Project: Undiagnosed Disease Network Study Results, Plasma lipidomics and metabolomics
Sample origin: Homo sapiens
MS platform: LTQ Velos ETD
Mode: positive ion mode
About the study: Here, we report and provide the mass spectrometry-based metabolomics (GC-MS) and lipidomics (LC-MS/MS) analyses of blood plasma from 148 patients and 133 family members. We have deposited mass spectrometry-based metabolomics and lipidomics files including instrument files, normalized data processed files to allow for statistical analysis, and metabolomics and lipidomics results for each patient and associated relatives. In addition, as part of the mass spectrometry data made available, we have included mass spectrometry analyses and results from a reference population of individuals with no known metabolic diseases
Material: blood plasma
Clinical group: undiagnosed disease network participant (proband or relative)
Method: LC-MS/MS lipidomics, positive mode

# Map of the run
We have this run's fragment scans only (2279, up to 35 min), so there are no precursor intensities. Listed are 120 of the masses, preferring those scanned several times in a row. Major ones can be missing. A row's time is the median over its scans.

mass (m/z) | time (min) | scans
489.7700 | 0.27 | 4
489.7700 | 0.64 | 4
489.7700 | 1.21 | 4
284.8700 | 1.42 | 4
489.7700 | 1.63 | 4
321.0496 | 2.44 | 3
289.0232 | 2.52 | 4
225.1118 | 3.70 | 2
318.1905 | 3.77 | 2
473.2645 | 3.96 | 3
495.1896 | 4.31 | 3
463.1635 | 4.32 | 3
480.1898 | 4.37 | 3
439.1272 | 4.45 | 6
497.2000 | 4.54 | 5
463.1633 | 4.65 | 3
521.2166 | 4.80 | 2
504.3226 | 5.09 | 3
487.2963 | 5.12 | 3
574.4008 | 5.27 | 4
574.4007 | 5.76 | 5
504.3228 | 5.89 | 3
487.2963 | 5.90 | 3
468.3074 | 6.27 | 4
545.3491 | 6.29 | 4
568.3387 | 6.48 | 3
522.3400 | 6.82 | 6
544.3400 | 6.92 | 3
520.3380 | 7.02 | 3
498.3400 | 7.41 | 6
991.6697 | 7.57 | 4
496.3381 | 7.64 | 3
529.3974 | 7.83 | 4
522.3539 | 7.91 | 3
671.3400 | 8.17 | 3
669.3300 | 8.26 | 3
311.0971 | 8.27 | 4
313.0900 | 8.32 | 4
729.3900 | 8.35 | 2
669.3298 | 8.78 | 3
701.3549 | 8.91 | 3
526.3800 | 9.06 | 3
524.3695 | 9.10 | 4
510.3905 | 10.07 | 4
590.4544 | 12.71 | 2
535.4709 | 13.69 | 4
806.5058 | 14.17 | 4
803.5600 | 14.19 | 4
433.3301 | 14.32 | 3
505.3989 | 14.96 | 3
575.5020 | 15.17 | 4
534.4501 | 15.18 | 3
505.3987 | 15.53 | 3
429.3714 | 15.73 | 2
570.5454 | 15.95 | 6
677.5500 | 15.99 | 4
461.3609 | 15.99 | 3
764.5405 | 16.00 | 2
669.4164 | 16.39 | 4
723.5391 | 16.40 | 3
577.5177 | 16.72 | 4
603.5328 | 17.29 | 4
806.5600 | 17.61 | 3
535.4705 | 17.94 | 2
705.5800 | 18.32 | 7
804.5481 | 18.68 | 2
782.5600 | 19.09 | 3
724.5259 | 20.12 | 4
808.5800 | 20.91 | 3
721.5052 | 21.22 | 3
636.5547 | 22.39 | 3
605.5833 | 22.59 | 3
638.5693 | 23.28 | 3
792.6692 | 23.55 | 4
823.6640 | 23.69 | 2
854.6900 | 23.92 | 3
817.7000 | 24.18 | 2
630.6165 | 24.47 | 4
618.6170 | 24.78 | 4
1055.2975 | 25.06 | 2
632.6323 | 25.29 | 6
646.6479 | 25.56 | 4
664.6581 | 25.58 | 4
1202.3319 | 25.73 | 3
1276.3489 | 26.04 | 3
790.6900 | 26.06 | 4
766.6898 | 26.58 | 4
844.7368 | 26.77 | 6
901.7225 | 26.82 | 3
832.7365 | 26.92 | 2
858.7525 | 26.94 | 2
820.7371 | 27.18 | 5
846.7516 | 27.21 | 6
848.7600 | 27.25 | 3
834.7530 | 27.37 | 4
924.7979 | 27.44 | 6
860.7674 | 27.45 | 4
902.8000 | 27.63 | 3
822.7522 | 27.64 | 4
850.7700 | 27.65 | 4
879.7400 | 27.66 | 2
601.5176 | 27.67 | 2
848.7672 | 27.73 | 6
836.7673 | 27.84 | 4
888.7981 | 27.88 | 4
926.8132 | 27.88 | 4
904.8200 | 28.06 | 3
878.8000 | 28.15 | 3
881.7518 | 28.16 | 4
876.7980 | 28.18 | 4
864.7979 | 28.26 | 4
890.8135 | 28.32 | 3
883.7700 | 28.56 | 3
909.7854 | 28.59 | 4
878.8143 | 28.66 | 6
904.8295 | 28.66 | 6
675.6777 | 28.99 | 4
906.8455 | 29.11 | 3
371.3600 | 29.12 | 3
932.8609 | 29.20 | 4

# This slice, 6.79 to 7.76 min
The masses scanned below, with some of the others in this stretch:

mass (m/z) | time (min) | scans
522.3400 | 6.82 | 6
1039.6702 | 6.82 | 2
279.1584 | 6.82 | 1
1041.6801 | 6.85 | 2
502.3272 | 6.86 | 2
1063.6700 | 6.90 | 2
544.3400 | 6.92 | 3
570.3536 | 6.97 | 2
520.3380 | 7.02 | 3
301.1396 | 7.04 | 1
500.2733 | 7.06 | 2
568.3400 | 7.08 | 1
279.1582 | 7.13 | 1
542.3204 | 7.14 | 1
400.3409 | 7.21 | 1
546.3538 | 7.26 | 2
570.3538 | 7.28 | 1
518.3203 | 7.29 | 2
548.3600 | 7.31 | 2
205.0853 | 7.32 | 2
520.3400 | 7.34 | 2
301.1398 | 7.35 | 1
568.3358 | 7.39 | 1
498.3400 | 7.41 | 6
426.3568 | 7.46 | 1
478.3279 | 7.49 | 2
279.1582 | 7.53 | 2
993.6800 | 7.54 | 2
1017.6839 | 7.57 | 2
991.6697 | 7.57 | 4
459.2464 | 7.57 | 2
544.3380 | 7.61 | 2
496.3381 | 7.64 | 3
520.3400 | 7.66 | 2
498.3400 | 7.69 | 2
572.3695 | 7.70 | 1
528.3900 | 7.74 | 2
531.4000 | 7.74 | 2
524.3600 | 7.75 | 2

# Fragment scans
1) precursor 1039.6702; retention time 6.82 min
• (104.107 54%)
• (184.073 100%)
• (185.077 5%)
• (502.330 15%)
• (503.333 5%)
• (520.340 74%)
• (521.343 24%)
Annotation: Peaks explained: 184.073 C5H15NO4P+, 104.107 C5H14NO+. Best ion formula, uncertain: C52H101N2O14P2+. Likely class: Glycerophospholipids.

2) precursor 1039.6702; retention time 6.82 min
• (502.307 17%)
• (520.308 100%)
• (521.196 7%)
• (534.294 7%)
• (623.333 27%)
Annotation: Best ion formula, uncertain: C52H101N2O14P2+. This scan alone may not settle the call. Much of the strong signal is not assigned to this ion.

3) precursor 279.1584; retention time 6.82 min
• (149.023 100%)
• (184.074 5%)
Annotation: Tentatively Dibutyl phthalate, CCCCOC(=O)c1ccccc1C(=O)OCCCC or a related isomer (C16H22O4, [M+H]+). Likely class: Benzene and substituted derivatives.

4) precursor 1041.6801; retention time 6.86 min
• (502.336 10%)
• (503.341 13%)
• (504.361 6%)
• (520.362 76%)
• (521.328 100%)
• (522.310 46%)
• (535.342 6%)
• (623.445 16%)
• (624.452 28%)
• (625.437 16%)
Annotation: Best ion formula, uncertain: C52H101N2O14P2+. The selected precursor is its M+2 isotope peak.

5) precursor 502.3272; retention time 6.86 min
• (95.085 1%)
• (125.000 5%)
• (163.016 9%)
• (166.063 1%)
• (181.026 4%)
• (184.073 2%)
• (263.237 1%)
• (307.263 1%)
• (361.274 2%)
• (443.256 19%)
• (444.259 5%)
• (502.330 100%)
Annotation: Peaks explained: 443.256 C23H40O6P+, 361.274 C23H37O3+, 184.073 C5H15NO4P+, 181.026 C5H10O5P+, 163.016 C5H8O4P+, 125.000 C2H6O4P+. Likely the lipid LPC O-18:4 (C26H48NO6P, [M+H]+).

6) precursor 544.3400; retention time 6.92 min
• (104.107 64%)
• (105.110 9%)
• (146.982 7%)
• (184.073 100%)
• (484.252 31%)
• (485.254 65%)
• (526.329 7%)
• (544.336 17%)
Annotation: Assigned ions: 526.329 C28H49NO6P+, 184.073 C5H15NO4P+, 104.107 C5H14NO+. Likely the lipid LPC 20:4 (C28H50NO7P, [M+H]+).

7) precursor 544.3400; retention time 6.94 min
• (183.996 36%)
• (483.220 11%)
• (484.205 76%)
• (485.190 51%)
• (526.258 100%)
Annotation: Ion formula C28H51NO7P+; adduct and structure open. This scan alone may not settle the call. Much of the strong signal is not assigned to this ion.

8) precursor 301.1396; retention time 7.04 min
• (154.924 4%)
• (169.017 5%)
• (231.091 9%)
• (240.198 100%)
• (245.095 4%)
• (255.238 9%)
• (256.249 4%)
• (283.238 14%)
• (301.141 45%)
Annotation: Ion formula C16H22NaO4+; adduct and structure open. Another ion of the same compound would help confirm this.

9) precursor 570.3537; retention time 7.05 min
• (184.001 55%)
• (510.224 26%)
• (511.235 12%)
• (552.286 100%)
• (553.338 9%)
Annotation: Best ion formula, uncertain: C30H53NO7P+. This scan alone may not settle the call. Much of the strong signal is not assigned to this ion.

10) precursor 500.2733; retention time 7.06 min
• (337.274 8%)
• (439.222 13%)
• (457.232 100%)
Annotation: Peaks explained: 457.232 C21H39NaO7P+, 439.222 C21H37NaO6P+. Tentatively the lipid LPE 18:2 (C23H44NO7P, [M+Na]+).

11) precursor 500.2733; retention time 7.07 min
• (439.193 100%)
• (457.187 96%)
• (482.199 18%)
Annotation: Ion formula C23H44NNaO7P+; adduct and structure open. This scan alone may not settle the call. Much of the strong signal is not assigned to this ion.

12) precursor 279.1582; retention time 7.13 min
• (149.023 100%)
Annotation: Tentatively Dibutyl phthalate, CCCCOC(=O)c1ccccc1C(=O)OCCCC or a related isomer (C16H22O4, [M+H]+). Likely class: Benzene and substituted derivatives.

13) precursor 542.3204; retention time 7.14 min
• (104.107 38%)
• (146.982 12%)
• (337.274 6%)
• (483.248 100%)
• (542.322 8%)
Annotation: Fragment formulas: 483.248 C23H41NaO7P+, 337.274 C21H37O3+, 146.982 C2H5NaO4P+, 104.107 C5H14NO+. Ion C26H50NNaO7P+, likely [M+Na]+ of C26H50NO7P; structure open. Likely class: Glycerophospholipids.

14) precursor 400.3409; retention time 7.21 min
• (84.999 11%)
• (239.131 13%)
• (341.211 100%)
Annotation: Best ion formula, uncertain: C23H46NO4+. Much of the strong signal is not assigned to this ion.

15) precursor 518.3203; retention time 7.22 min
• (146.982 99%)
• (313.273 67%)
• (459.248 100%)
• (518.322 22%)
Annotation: Tentatively the lipid LPC 16:0 (C24H50NO7P, [M+Na]+).

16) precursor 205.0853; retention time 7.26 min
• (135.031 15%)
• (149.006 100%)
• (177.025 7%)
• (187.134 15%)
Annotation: Best ion formula, uncertain: C12H13O3+. This scan alone may not settle the call. Much of the strong signal is not assigned to this ion.

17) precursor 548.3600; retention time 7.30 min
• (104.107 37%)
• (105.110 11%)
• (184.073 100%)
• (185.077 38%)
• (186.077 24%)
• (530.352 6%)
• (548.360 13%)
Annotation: Tentatively the lipid LPC 20:3 (C28H52NO7P, [M+H]+). The selected precursor is its M+2 isotope peak.

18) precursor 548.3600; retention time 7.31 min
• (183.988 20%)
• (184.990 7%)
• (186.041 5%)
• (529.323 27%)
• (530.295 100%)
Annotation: Best ion formula, uncertain: C28H53NO7P+. The selected precursor is its M+2 isotope peak.

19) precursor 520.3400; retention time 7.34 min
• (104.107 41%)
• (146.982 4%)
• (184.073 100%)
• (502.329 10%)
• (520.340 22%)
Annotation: Peaks explained: 502.329 C26H49NO6P+, 184.073 C5H15NO4P+, 104.107 C5H14NO+. Ion C26H51NO7P+, likely [M+H]+ of C26H50NO7P; structure open. Likely class: Glycerophospholipids.

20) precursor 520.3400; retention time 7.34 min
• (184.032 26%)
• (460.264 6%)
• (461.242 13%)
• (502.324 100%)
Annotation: Ion formula C26H51NO7P+; adduct and structure open. This scan alone may not settle the call.

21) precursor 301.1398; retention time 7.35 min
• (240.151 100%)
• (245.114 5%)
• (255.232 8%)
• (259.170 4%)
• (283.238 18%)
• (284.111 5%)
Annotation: Ion formula C16H22NaO4+; adduct and structure open. Another ion of the same compound would help confirm this.

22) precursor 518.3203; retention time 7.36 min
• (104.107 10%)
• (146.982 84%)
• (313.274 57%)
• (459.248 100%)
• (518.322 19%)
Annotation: Assigned ions: 459.248 C21H41NaO7P+, 146.982 C2H5NaO4P+. Tentatively the lipid LPC 16:0 (C24H50NO7P, [M+Na]+).

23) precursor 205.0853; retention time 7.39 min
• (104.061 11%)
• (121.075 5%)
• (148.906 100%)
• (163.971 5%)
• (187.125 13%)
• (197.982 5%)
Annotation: Best ion formula, uncertain: C12H13O3+. This scan alone may not settle the call. Much of the strong signal is not assigned to this ion.

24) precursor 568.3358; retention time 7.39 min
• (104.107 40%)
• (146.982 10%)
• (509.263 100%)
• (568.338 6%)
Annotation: Assigned product ions: 509.263 C25H43NaO7P+, 146.982 C2H5NaO4P+, 104.107 C5H14NO+. Ion C28H52NNaO7P+, likely [M+Na]+ of C28H52NO7P; structure open. Likely class: Glycerophospholipids.

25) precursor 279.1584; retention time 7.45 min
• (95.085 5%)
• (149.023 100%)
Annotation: Tentatively Dibutyl phthalate, CCCCOC(=O)c1ccccc1C(=O)OCCCC or a related isomer (C16H22O4, [M+H]+). Likely class: Benzene and substituted derivatives.

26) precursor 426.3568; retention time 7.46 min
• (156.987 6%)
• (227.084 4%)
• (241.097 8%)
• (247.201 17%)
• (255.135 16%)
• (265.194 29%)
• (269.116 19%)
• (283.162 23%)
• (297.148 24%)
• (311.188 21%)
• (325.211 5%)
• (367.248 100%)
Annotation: Best ion formula, uncertain: C25H48NO4+. This scan alone may not settle the call. Much of the strong signal is not assigned to this ion.

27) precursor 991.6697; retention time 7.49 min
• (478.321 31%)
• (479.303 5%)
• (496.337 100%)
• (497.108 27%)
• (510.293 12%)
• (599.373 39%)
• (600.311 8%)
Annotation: Ion formula C48H101N2O14P2+; adduct and structure open. This scan alone may not settle the call.

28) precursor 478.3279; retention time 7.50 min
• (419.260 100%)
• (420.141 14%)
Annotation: Ion formula C24H49NO6P+; adduct and structure open. This scan alone may not settle the call. Much of the strong signal is not assigned to this ion.

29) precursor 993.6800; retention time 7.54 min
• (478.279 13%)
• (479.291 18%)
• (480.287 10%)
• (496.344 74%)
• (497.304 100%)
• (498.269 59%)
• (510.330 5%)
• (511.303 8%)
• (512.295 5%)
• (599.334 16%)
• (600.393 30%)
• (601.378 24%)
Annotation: Best ion formula, uncertain: C48H101N2O14P2+. The selected precursor is its M+2 isotope peak.

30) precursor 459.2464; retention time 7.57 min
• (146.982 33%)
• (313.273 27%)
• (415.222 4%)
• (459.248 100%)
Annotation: Tentatively C=COP(=O)(O)OCC(O)COC(=O)CCCCCCCCCCCCCCC or a related isomer (C21H41O7P, [M+Na]+). Likely class: Glycerophospholipids.
Candidates for C21H41O7P [M+Na]+, with the chance of each:
  C=COP(=O)(O)OCC(O)COC(=O)CCCCCCCCCCCCCCC 25%
  CCCCCCCCCCCCCCCC(=O)OCC(O)COP1(=O)OCCO1 (in silico) 10%
  none of these 65%

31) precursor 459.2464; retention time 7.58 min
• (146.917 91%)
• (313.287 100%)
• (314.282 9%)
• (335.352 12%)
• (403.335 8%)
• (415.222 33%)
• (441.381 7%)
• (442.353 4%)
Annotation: Best ion formula, uncertain: C21H41NaO7P+. This scan alone may not settle the call.

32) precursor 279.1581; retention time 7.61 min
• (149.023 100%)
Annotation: Tentatively Dibutyl phthalate, CCCCOC(=O)c1ccccc1C(=O)OCCCC or a related isomer (C16H22O4, [M+H]+). Likely class: Benzene and substituted derivatives.

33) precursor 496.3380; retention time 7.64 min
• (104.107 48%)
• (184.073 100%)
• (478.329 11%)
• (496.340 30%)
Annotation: Assigned product ions: 478.329 C24H49NO6P+, 184.073 C5H15NO4P+, 104.107 C5H14NO+. Lipid: LPC 16:0 (C24H50NO7P, [M+H]+).

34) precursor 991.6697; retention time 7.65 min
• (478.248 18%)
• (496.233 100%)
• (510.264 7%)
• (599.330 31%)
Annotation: Comes out with scan 33, and together they fit one molecule, C24H50NO7P, as [M+H]+ there and [2M+H]+ here. The ion is then C48H101N2O14P2+.

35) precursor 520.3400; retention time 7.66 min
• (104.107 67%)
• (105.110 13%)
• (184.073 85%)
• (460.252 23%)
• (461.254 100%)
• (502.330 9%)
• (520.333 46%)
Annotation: Assigned ions: 502.330 C26H49NO6P+, 184.073 C5H15NO4P+, 104.107 C5H14NO+. Ion formula C26H51NO7P+; adduct and structure open. Likely class: Glycerophospholipids.

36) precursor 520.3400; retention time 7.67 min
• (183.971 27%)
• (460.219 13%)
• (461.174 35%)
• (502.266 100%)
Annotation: Ion formula C26H51NO7P+; adduct and structure open. This scan alone may not settle the call. Much of the strong signal is not assigned to this ion.

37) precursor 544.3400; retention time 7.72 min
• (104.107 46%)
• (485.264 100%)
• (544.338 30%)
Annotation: Best ion formula, uncertain: C28H51NO7P+.

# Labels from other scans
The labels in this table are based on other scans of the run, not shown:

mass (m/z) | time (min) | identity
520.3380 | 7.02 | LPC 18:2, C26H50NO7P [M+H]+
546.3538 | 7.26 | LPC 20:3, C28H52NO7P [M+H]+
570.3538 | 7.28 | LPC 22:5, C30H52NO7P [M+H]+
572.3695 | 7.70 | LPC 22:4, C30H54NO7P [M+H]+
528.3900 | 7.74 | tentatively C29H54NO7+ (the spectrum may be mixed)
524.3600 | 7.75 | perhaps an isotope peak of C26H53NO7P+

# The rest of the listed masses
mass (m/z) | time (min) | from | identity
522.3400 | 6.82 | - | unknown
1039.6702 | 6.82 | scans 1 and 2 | tentatively C52H101N2O14P2+
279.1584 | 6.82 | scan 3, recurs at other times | tentatively Dibutyl phthalate or an isomer, C16H22O4 [M+H]+, usually a lab contaminant (perhaps background, or a peak's tail)
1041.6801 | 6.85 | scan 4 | perhaps an isotope peak of C52H101N2O14P2+
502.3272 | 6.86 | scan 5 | likely LPC O-18:4, C26H48NO6P [M+H]+
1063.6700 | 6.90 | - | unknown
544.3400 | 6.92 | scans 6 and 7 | likely LPC 20:4, C28H50NO7P [M+H]+
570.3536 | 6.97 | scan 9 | tentatively C30H53NO7P+ (the spectrum may be mixed)
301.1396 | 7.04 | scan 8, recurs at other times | probably C16H22NaO4+ (perhaps background, or a peak's tail)
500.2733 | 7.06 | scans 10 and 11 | tentatively LPE 18:2, C23H44NO7P [M+Na]+
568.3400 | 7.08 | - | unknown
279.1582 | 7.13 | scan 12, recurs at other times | tentatively Dibutyl phthalate or an isomer, C16H22O4 [M+H]+, usually a lab contaminant (perhaps background, or a peak's tail)
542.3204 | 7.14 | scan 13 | probably C26H50NO7P [M+Na]+
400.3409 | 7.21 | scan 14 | tentatively C23H46NO4+ (the spectrum may be mixed)
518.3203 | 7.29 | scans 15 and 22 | tentatively LPC 16:0, C24H50NO7P [M+Na]+
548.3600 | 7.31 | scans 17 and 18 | perhaps an isotope peak of C28H53NO7P+
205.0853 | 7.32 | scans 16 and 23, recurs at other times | tentatively C12H13O3+ (the spectrum may be mixed) (perhaps background, or a peak's tail)
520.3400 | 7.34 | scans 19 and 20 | probably C26H50NO7P [M+H]+
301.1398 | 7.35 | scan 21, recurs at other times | probably C16H22NaO4+ (perhaps background, or a peak's tail)
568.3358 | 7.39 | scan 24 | probably C28H52NO7P [M+Na]+
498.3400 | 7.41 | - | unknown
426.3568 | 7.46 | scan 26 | tentatively C25H48NO4+ (the spectrum may be mixed)
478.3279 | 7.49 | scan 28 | probably C24H49NO6P+ (the spectrum may be mixed)
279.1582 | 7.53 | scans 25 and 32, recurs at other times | tentatively Dibutyl phthalate or an isomer, C16H22O4 [M+H]+, usually a lab contaminant (perhaps background, or a peak's tail)
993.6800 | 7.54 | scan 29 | perhaps an isotope peak of C48H101N2O14P2+
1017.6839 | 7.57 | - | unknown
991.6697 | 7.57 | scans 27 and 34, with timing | probably [2M+H]+ of the molecule that gives 496.3381 (LPC 16:0)
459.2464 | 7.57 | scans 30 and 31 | tentatively C=COP(=O)(O)OCC(O)COC(=O)CCCCCCCCCCCCCCC or an isomer, C21H41O7P [M+Na]+
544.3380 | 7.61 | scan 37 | tentatively C28H51NO7P+
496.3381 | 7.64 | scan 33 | LPC 16:0, C24H50NO7P [M+H]+
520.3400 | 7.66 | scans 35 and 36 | C26H51NO7P+
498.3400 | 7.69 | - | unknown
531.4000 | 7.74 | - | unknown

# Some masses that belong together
- At 7.64 min, 2 masses probably come from one molecule, LPC 16:0 (C24H50NO7P): 496.3381 [M+H]+ and 991.6697 [2M+H]+.